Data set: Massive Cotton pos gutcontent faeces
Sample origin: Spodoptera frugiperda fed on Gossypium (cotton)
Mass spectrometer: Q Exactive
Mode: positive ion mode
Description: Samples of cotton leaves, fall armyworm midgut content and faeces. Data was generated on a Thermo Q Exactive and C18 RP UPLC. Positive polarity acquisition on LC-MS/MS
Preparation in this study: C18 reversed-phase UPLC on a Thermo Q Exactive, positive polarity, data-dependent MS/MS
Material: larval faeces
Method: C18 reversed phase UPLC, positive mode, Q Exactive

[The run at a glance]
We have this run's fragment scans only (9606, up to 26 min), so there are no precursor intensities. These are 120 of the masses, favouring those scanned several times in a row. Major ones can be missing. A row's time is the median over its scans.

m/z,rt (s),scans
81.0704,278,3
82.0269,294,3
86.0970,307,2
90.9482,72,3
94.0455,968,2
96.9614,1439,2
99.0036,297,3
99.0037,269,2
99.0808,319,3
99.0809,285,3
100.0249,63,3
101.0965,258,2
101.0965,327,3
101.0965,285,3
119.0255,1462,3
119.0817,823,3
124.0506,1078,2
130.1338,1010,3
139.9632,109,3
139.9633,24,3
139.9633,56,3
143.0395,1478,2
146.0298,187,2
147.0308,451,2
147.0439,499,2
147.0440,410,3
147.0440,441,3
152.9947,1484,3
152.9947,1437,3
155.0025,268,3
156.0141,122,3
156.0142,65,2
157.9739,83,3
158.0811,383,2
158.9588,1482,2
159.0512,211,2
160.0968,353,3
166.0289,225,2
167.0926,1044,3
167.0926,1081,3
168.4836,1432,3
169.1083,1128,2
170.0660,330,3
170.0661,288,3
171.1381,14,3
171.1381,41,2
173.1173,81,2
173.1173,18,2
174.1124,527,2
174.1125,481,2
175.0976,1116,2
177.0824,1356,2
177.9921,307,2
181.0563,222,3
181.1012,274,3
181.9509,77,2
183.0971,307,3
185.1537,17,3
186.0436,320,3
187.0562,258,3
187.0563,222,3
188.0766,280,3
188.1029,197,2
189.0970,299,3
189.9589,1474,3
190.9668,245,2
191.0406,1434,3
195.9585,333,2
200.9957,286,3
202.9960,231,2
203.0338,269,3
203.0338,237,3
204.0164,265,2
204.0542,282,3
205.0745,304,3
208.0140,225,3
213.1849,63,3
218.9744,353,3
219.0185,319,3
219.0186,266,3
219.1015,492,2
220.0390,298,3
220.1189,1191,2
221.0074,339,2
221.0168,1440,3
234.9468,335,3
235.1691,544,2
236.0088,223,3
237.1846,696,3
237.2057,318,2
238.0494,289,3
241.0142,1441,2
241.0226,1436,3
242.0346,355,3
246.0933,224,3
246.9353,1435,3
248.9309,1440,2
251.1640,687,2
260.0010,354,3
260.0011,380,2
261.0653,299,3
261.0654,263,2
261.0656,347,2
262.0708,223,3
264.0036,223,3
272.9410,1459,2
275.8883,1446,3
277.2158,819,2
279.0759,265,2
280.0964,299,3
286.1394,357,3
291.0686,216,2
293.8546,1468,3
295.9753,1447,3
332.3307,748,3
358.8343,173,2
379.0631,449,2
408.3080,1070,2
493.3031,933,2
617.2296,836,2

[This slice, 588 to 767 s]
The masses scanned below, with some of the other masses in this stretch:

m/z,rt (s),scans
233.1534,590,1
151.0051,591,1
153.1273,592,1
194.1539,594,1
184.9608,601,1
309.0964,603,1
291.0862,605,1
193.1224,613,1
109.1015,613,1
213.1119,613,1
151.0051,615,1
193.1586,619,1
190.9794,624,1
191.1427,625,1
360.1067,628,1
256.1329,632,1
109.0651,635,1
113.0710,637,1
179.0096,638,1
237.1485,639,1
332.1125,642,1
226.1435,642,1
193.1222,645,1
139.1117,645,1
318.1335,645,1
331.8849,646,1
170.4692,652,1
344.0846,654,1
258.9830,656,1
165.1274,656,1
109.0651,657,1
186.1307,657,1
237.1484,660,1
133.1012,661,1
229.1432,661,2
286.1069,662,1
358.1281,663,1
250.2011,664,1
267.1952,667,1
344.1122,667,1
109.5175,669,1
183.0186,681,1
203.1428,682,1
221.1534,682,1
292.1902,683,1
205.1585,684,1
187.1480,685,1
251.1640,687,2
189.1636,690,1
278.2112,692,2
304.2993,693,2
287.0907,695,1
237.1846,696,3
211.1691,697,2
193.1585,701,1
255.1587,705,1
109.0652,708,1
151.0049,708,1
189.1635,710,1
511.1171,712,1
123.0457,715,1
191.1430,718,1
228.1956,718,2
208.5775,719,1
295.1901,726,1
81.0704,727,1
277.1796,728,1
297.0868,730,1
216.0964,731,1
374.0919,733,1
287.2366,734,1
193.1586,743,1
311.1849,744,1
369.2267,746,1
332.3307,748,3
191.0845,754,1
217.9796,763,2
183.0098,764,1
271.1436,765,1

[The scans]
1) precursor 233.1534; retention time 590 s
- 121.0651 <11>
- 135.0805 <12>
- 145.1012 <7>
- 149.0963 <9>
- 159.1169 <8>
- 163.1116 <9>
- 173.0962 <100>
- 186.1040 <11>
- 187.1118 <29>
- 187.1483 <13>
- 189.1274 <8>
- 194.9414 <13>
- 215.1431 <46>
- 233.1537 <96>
The ion is C15H21O2+. Estimated probability 1.00.
Peak assignments: 121.0651 C8H9O+ (loss of C7H12O); 135.0805 C9H11O+ (loss of C6H10O); 145.1012 C11H13+ (loss of C4H8O2); 149.0963 C10H13O+ (loss of C5H8O); 159.1169 C12H15+ (loss of C3H6O2); 163.1116 C11H15O+ (loss of C4H6O); 173.0962 C12H13O+ (loss of C3H8O); 186.1040 C13H14O+•; 187.1118 C13H15O+ (loss of C2H6O); 187.1483 C14H19+ (loss of CH2O2); 189.1274 C13H17O+ (loss of C2H4O); 215.1431 C15H19O+ (loss of H2O); 233.1537 precursor

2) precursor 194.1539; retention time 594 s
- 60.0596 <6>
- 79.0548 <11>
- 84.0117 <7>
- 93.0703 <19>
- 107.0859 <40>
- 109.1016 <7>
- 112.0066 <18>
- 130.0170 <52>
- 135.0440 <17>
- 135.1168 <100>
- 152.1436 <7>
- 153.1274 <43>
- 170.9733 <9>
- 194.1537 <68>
The ion is C12H20NO+. Estimated probability 0.99.
Peak assignments: 79.0548 C6H7+ (loss of C6H13NO); 93.0703 C7H9+ (loss of C5H11NO); 107.0859 C8H11+ (loss of C4H9NO); 109.1016 C8H13+ (loss of C4H7NO); 135.1168 C10H15+ (loss of C2H5NO); 152.1436 C10H18N+ (loss of C2H2O); 153.1274 C10H17O+ (loss of C2H3N); 194.1537 precursor

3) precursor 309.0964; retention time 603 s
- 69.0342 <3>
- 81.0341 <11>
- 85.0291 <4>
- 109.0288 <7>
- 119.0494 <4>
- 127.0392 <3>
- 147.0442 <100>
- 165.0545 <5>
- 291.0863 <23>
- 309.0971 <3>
The ion is C15H17O7+. Estimated probability 1.00. Likely class: Cinnamic acids and derivatives.
Peak assignments: 81.0341 C5H5O+; 109.0288 C6H5O2+; 147.0442 C9H7O2+ (loss of C6H10O5); 165.0545 C9H9O3+ (loss of C6H8O4); 291.0863 C15H15O6+ (loss of H2O); 309.0971 precursor

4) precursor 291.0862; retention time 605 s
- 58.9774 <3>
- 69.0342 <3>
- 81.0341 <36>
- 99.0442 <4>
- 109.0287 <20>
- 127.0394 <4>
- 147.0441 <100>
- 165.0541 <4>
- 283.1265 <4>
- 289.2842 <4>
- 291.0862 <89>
The ion is C15H15O6+. Estimated probability 0.99. Likely class: Cinnamic acids and derivatives.
Peak assignments: 81.0341 C5H5O+; 109.0287 C6H5O2+ (loss of C9H10O4); 147.0441 C9H7O2+ (loss of C6H8O4); 291.0862 precursor

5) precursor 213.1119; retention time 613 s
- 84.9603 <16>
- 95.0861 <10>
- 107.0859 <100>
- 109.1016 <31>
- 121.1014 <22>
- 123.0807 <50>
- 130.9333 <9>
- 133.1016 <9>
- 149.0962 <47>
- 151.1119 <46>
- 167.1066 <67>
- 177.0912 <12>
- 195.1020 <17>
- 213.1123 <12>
C11H17O4+; most likely C11H16O4 as [M+H]+. No structure assigned. Estimated probability 0.89.
Peak assignments: 95.0861 C7H11+ (loss of C4H6O4); 107.0859 C8H11+ (loss of C3H6O4); 109.1016 C8H13+ (loss of C3H4O4); 121.1014 C9H13+ (loss of C2H4O4); 123.0807 C8H11O+ (loss of C3H6O3); 133.1016 C10H13+ (loss of CH4O4); 149.0962 C10H13O+ (loss of CH2O2 + H2O); 151.1119 C10H15O+ (loss of CH2O3); 167.1066 C10H15O2+ (loss of CH2O2); 177.0912 C11H13O2+ (loss of 2 H2O); 195.1020 C11H15O3+ (loss of H2O); 213.1123 precursor

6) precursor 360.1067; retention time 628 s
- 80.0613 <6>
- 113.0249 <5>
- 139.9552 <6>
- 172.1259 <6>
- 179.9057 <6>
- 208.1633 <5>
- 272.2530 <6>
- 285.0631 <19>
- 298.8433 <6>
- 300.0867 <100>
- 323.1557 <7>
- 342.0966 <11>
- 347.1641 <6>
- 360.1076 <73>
Precursor loses H2O to 342.0966, C2H4O2 to 300.0867. Formula: undetermined. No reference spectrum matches.

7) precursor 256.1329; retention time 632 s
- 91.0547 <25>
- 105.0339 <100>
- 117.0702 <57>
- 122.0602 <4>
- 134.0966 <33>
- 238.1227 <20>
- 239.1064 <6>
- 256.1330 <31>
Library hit: N-Benzoyl-L-phenylalaninol; C16H17NO2; [M+H]+; O=C(NC(CO)Cc1ccccc1)c1ccccc1. Class: Benzenoids / Benzene and substituted derivatives.
Peak assignments: 91.0547 C7H7+ benzyl/tropylium; 105.0339 C7H5O+ benzoyl; 117.0702 C9H9+ (loss of C7H9NO2); 122.0602 C7H8NO+ (loss of C9H10O); 134.0966 C9H12N+ (loss of C7H6O2); 238.1227 C16H16NO+ (loss of H2O); 239.1064 C16H15O2+ (loss of NH3); 256.1330 precursor

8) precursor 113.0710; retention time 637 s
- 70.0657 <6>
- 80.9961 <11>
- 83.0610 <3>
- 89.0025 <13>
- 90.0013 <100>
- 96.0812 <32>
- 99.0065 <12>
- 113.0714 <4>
Best ion formula, uncertain: C5H9N2O+. The call may need more than this one scan. Some main peaks are unassigned, so the spectrum may be mixed.

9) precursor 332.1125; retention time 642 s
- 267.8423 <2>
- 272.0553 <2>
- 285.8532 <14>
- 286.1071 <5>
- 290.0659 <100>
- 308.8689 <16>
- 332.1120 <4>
Precursor loses C3H6 to 290.0659. Formula candidates: C17H18NO6+, score 0.94. If right, neutral C17H17NO6, [M+H]+. If C17H18NO6+: assigned ions: 290.0659 C14H12NO6+, 286.1071 C16H16NO4+. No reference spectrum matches.

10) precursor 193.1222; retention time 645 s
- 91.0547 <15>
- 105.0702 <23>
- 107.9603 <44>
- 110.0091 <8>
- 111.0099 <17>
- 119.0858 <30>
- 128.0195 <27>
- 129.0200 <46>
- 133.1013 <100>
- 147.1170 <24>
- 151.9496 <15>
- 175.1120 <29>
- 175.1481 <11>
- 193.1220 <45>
[M+H-H2O]+ of C12H18O3; best candidate, uncertain: Jasmonic acid, CCC=CCC1C(=O)CCC1CC(=O)O. Estimated probability 0.56.
Ranked candidates: Jasmonic acid, CCC=CCC1C(=O)CCC1CC(=O)O as [M+H-H2O]+: 56%; 3a,4,5,5a,6,7,8,9b-octahydro-3H-benzo[g][1]benzofuran-2-one, O=C1CC2CCC3CCCC=C3C2O1 as [M+H]+: 4%; C=C1CC2CCCC3CC(=O)OC23C1 as [M+H]+: 4%; something else: 36%
Peak assignments: 91.0547 C7H7+ (loss of C5H10O2); 105.0702 C8H9+ (loss of C4H8O2); 119.0858 C9H11+ (loss of C3H6O2); 133.1013 C10H13+ (loss of C2H4O2); 147.1170 C11H15+ (loss of CH2O2); 175.1120 C12H15O+ (loss of H2O); 193.1220 precursor

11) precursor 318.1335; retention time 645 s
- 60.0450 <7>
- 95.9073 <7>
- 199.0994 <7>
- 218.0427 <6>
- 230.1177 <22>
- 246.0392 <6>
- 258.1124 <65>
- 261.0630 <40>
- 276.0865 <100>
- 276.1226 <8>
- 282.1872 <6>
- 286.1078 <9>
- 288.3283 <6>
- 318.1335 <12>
Best ion formula, uncertain: C17H20NO5+. Estimated probability 0.89.
Peak assignments: 60.0450 C2H6NO+; 230.1177 C14H16NO2+ (loss of C3H4O3); 258.1124 C15H16NO3+ (loss of C2H4O2); 261.0630 C13H11NO5+•; 276.0865 C14H14NO5+ (loss of C3H6); 286.1078 C16H16NO4+ (loss of CH4O); 318.1335 precursor

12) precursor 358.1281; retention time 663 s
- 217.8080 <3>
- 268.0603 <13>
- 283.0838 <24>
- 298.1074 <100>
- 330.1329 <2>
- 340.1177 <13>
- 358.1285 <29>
Best ion formula, uncertain: C19H20NO6+. Estimated probability 0.86.
Ranked candidates for C19H19NO6 [M+H]+: COc1cc2c(c(OC)c1OC)c(=O)c1ccccc1n2COC(C)=O: 18%; something else: 82%
Peak assignments: 268.0603 C15H10NO4+ (loss of C4H10O2); 283.0838 C16H13NO4+•; 298.1074 C17H16NO4+ (loss of C2H4O2); 340.1177 C19H18NO5+ (loss of H2O); 358.1285 precursor

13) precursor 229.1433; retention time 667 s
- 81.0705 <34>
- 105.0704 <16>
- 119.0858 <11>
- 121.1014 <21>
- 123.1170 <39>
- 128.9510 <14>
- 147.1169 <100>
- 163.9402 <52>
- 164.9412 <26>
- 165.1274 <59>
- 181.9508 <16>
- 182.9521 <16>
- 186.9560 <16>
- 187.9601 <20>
C12H21O4+; most likely C12H20O4 as [M+H]+. No structure assigned. Estimated probability 0.94.
Peak assignments: 81.0705 C6H9+ (loss of C6H12O4); 105.0704 C8H9+; 119.0858 C9H11+; 121.1014 C9H13+ (loss of C3H8O4); 123.1170 C9H15+ (loss of C3H6O4); 147.1169 C11H15+; 165.1274 C11H17O+ (loss of CH2O2 + H2O)

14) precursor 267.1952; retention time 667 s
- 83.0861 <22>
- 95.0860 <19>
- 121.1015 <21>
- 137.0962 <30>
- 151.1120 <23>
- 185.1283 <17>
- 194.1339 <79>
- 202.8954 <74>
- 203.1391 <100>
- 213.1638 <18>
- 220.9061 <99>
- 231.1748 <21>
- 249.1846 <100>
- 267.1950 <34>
The ion is C16H27O3+. A better scan would help confirm this. Some main peaks are unassigned, so the spectrum may be mixed.

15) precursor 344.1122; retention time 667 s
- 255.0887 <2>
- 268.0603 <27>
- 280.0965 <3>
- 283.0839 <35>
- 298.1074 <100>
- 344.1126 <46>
C18H18NO6+; most likely C18H17NO6 as [M+H]+. No structure assigned. Estimated probability 0.99.
Peak assignments: 268.0603 C15H10NO4+ (loss of C3H8O2); 283.0839 C16H13NO4+•; 298.1074 C17H16NO4+ (loss of CH2O2); 344.1126 precursor

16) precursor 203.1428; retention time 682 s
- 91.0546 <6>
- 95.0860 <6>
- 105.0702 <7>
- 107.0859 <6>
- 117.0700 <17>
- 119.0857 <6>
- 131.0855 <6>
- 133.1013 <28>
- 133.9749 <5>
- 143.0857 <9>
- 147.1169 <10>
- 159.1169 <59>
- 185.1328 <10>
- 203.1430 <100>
The ion is C14H19O+. Estimated probability 1.00.
Peak assignments: 91.0546 C7H7+ (loss of C7H12O); 95.0860 C7H11+ (loss of C7H8O); 105.0702 C8H9+ (loss of C6H10O); 107.0859 C8H11+ (loss of C6H8O); 117.0700 C9H9+ (loss of C5H10O); 119.0857 C9H11+ (loss of C5H8O); 131.0855 C10H11+ (loss of C4H8O); 133.1013 C10H13+ (loss of C4H6O); 143.0857 C11H11+ (loss of C3H8O); 147.1169 C11H15+ (loss of C3H4O); 159.1169 C12H15+ (loss of C2H4O); 185.1328 C14H17+ (loss of H2O); 203.1430 precursor

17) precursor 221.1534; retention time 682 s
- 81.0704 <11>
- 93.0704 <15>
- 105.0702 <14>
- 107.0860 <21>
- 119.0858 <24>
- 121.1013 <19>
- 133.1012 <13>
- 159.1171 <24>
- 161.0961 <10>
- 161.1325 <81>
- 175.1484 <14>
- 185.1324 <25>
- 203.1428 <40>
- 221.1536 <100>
C14H21O2+; most likely C14H20O2 as [M+H]+. No structure assigned. Estimated probability 0.83.
Peak assignments: 81.0704 C6H9+ (loss of C8H12O2); 93.0704 C7H9+ (loss of C7H12O2); 105.0702 C8H9+ (loss of C6H12O2); 107.0860 C8H11+ (loss of C6H10O2); 119.0858 C9H11+ (loss of C5H10O2); 121.1013 C9H13+ (loss of C5H8O2); 133.1012 C10H13+ (loss of C4H8O2); 159.1171 C12H15+ (loss of C2H6O2); 161.0961 C11H13O+ (loss of C3H8O); 161.1325 C12H17+ (loss of C2H4O2); 175.1484 C13H19+ (loss of CH2O2); 185.1324 C14H17+ (loss of 2 H2O); 203.1428 C14H19O+ (loss of H2O); 221.1536 precursor

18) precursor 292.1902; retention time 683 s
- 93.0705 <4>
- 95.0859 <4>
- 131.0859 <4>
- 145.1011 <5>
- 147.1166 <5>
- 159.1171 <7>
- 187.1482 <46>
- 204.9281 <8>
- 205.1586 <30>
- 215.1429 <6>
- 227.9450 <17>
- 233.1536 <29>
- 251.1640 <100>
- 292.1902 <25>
Best ion formula, uncertain: C17H26NO3+. Estimated probability 0.81.
Peak assignments: 131.0859 C10H11+ (loss of C7H15NO3); 145.1011 C11H13+ (loss of C6H13NO3); 147.1166 C11H15+ (loss of C6H11NO3); 159.1171 C12H15+ (loss of C5H11NO3); 187.1482 C14H19+ (loss of C3H7NO3); 205.1586 C14H21O+ (loss of C3H5NO2); 215.1429 C15H19O+ (loss of C2H7NO2); 233.1536 C15H21O2+ (loss of C2H5NO); 251.1640 C15H23O3+ (loss of C2H3N); 292.1902 precursor

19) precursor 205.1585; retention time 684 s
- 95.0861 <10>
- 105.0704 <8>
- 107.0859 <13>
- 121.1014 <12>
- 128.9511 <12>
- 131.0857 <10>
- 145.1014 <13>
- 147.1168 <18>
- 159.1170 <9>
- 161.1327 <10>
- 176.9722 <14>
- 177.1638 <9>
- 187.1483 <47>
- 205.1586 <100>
The ion is C14H21O+. Estimated probability 1.00.
Peak assignments: 95.0861 C7H11+ (loss of C7H10O); 105.0704 C8H9+ (loss of C6H12O); 107.0859 C8H11+ (loss of C6H10O); 121.1014 C9H13+ (loss of C5H8O); 131.0857 C10H11+ (loss of C4H10O); 145.1014 C11H13+ (loss of C3H8O); 147.1168 C11H15+ (loss of C3H6O); 159.1170 C12H15+ (loss of C2H6O); 161.1327 C12H17+ (loss of C2H4O); 177.1638 C13H21+ (loss of CO); 187.1483 C14H19+ (loss of H2O); 205.1586 precursor

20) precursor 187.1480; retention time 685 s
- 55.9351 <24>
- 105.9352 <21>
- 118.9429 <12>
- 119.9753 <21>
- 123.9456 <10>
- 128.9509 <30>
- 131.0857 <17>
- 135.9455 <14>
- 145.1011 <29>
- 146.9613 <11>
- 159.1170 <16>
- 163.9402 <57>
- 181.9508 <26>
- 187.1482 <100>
The ion is C14H19+. This ion alone may not settle the call. Some main peaks are unassigned, so the spectrum may be mixed.

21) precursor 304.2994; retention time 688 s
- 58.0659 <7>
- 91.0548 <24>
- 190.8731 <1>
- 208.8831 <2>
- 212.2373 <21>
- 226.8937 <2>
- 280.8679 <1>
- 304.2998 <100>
Benzododecinium, CCCCCCCCCCCC[N+](C)(C)Cc1ccccc1 or a close isomer (C21H38N, [M]+). Estimated probability 0.95. Likely class: Benzene and substituted derivatives.
Peak assignments: 58.0659 C3H8N+; 91.0548 C7H7+; 212.2373 C14H30N+ (loss of C7H8); 304.2998 precursor

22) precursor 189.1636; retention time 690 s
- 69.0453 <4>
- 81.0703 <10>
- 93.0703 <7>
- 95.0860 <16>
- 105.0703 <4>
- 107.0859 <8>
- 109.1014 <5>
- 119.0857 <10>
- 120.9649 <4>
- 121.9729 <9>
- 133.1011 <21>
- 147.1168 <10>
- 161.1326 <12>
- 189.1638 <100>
The ion is C14H21+. Estimated probability 1.00.
Peak assignments: 81.0703 C6H9+ (loss of C8H12); 93.0703 C7H9+ (loss of C7H12); 95.0860 C7H11+ (loss of C7H10); 105.0703 C8H9+ (loss of C6H12); 107.0859 C8H11+ (loss of C6H10); 109.1014 C8H13+ (loss of C6H8); 119.0857 C9H11+ (loss of C5H10); 133.1011 C10H13+ (loss of C4H8); 147.1168 C11H15+ (loss of C3H6); 161.1326 C12H17+ (loss of C2H4); 189.1638 precursor

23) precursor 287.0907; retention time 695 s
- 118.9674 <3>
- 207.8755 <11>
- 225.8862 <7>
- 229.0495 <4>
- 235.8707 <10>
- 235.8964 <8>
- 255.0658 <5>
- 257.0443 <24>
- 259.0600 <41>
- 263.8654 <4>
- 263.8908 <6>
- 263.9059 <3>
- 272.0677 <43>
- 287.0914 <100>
The ion is C16H15O5+. Estimated probability 0.99.
Peak assignments: 229.0495 C13H9O4+ (loss of C3H6O); 255.0658 C15H11O4+ (loss of CH4O); 257.0443 C14H9O5+ (loss of C2H6); 259.0600 C14H11O5+ (loss of C2H4); 272.0677 C15H12O5+•; 287.0914 precursor

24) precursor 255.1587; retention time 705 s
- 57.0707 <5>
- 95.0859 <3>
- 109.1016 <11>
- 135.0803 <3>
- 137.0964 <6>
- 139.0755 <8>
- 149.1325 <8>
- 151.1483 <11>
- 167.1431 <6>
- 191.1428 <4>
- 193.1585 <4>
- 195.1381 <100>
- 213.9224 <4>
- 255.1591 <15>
The ion is C14H23O4+. Estimated probability 0.99.
Peak assignments: 57.0707 C4H9+ (loss of C10H14O4); 109.1016 C8H13+ (loss of C6H10O4); 137.0964 C9H13O+ (loss of C5H10O3); 139.0755 C8H11O2+ (loss of C6H12O2); 149.1325 C11H17+ (loss of C3H6O4); 151.1483 C11H19+ (loss of C3H4O4); 167.1431 C11H19O+ (loss of C3H4O3); 195.1381 C12H19O2+ (loss of C2H4O2); 255.1591 precursor

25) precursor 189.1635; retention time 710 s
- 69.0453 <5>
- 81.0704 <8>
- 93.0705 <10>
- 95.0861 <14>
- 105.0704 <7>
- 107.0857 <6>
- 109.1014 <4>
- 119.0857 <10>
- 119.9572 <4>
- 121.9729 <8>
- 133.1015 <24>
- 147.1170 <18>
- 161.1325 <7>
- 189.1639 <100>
The ion is C14H21+. Estimated probability 1.00.
Peak assignments: 81.0704 C6H9+ (loss of C8H12); 93.0705 C7H9+ (loss of C7H12); 95.0861 C7H11+ (loss of C7H10); 105.0704 C8H9+ (loss of C6H12); 107.0857 C8H11+ (loss of C6H10); 109.1014 C8H13+ (loss of C6H8); 119.0857 C9H11+ (loss of C5H10); 133.1015 C10H13+ (loss of C4H8); 147.1170 C11H15+ (loss of C3H6); 161.1325 C12H17+ (loss of C2H4); 189.1639 precursor

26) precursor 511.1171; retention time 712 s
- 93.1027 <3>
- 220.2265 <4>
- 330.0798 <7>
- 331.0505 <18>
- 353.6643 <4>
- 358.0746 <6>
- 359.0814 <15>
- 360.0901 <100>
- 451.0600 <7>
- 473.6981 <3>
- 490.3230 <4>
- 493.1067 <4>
Formula candidates: C25H23N2O8S+, score 0.52. If right, neutral C25H22N2O8S, [M+H]+. If C25H23N2O8S+: assigned ions: 493.1067 C25H21N2O7S+, 451.0600 C22H15N2O7S+, 360.0901 C18H18NO5S+, 358.0746 C18H16NO5S+, 330.0798 C17H16NO4S+. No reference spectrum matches.

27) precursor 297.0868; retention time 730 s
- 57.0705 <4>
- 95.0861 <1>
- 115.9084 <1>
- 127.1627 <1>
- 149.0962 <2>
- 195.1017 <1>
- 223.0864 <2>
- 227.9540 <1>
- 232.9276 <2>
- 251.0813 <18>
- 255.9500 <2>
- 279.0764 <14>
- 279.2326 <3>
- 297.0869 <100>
C16H13N2O4+; most likely C16H12N2O4 as [M+H]+. No structure assigned. Estimated probability 0.82.
Peak assignments: 223.0864 C14H11N2O+ (loss of C2H2O3); 251.0813 C15H11N2O2+ (loss of CH2O2); 279.0764 C16H11N2O3+ (loss of H2O); 297.0869 precursor

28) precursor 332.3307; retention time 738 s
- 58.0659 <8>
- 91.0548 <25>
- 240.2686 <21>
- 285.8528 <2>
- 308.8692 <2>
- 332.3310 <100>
Benzyl-dimethyl-tetradecylammonium, CCCCCCCCCCCCCC[N+](C)(C)Cc1ccccc1 or a close isomer (C23H42N, [M]+). Estimated probability 0.96. Likely class: Benzene and substituted derivatives.
Peak assignments: 58.0659 C3H8N+; 91.0548 C7H7+; 240.2686 C16H34N+ (loss of C7H8); 332.3310 precursor

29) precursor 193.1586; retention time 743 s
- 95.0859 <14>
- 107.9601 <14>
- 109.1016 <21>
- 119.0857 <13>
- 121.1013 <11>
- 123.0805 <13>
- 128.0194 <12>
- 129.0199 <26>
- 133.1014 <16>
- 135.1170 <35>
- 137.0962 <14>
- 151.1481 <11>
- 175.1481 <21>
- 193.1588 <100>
The ion is C13H21O+. Estimated probability 0.99.
Ranked candidates for C13H20O [M+H]+: 5,5-dimethyl-3-(3-methylbut-3-enyl)cyclohex-2-en-1-one, C=C(C)CCC1=CC(=O)CC(C)(C)C1: 5%; beta-ionone, CC(=O)C=CC1=C(C)CCCC1(C)C: 5%; something else: 90%
Peak assignments: 95.0859 C7H11+ (loss of C6H10O); 109.1016 C8H13+ (loss of C5H8O); 119.0857 C9H11+ (loss of C4H10O); 121.1013 C9H13+ (loss of C4H8O); 123.0805 C8H11O+ (loss of C5H10); 133.1014 C10H13+ (loss of C3H8O); 135.1170 C10H15+ (loss of C3H6O); 137.0962 C9H13O+ (loss of C4H8); 151.1481 C11H19+ (loss of C2H2O); 175.1481 C13H19+ (loss of H2O); 193.1588 precursor

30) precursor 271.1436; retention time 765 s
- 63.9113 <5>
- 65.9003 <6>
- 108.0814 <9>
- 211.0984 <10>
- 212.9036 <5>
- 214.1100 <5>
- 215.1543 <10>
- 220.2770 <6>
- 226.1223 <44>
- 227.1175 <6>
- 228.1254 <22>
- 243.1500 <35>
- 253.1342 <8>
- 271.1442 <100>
C16H19N2O2+; most likely C16H18N2O2 as [M+H]+. No structure assigned.

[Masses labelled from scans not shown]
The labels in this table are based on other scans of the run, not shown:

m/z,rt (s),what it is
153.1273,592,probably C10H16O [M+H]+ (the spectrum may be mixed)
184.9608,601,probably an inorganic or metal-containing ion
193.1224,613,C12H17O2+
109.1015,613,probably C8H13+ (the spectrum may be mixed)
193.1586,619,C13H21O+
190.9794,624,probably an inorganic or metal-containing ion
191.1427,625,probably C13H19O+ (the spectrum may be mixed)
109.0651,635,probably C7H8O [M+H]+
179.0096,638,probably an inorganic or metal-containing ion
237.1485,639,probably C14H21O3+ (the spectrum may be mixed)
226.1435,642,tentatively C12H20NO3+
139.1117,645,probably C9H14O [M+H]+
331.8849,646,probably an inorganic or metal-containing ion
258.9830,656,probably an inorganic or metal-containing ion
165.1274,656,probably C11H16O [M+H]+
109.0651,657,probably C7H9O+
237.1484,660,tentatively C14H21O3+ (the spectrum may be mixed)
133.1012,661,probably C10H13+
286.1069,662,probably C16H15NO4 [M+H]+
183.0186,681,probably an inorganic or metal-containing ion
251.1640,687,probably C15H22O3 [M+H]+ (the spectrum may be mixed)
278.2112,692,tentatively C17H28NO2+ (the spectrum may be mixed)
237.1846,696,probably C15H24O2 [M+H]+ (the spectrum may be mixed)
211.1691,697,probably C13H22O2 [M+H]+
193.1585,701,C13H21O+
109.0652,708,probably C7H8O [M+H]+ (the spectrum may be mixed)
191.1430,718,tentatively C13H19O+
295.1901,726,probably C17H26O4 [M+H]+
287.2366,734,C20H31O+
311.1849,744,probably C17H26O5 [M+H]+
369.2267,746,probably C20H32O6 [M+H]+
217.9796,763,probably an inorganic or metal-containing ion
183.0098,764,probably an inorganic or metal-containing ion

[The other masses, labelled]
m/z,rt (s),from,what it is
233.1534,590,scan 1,C15H21O2+
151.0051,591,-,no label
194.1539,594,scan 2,C12H20NO+
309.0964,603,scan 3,C15H17O7+
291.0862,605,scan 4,C15H15O6+
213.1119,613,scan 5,probably C11H16O4 [M+H]+
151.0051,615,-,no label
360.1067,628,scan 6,no label
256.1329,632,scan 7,"putatively N-Benzoyl-L-phenylalaninol, C16H17NO2 [M+H]+"
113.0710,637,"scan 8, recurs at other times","tentatively C5H9N2O+ (the spectrum may be mixed) (perhaps background, or a peak's tail)"
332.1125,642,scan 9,no label
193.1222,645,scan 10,"tentatively Jasmonic acid, C12H18O3 [M+H-H2O]+"
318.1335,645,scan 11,tentatively C17H20NO5+
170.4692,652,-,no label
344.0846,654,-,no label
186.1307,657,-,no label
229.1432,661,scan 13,probably C12H20O4 [M+H]+
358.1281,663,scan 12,tentatively C19H20NO6+
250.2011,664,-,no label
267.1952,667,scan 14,probably C16H27O3+ (the spectrum may be mixed)
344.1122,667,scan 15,probably C18H17NO6 [M+H]+
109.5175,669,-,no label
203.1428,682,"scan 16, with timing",probably [M+H-H2O]+ of the molecule that gives 221.1534 (C14H20O2)
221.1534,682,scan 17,probably C14H20O2 [M+H]+
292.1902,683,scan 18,tentatively C17H26NO3+
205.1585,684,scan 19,C14H21O+
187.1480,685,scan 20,probably C14H19+ (the spectrum may be mixed)
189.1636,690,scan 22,C14H21+
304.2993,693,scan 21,"Benzododecinium or an isomer, C21H38N [M]+, usually a lab contaminant"
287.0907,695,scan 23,C16H15O5+
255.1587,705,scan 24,C14H23O4+
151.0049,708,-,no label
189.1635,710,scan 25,C14H21+
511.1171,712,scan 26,no label
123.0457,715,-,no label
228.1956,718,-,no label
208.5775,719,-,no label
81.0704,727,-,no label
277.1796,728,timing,probably [M+H-H2O]+ of the molecule that gives 295.1901 (C17H26O4)
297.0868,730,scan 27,probably C16H12N2O4 [M+H]+
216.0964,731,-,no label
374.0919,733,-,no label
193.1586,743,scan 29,C13H21O+
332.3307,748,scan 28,"Benzyl-dimethyl-tetradecylammonium or an isomer, C23H42N [M]+, usually a lab contaminant"
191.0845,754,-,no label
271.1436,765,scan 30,probably C16H18N2O2 [M+H]+

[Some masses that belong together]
- At 682 s, 2 masses probably come from one molecule, C14H20O2: 221.1534 [M+H]+ and 203.1428 [M+H-H2O]+.
- At 726 s, 2 masses probably come from one molecule, C17H26O4: 295.1901 [M+H]+ and 277.1796 [M+H-H2O]+.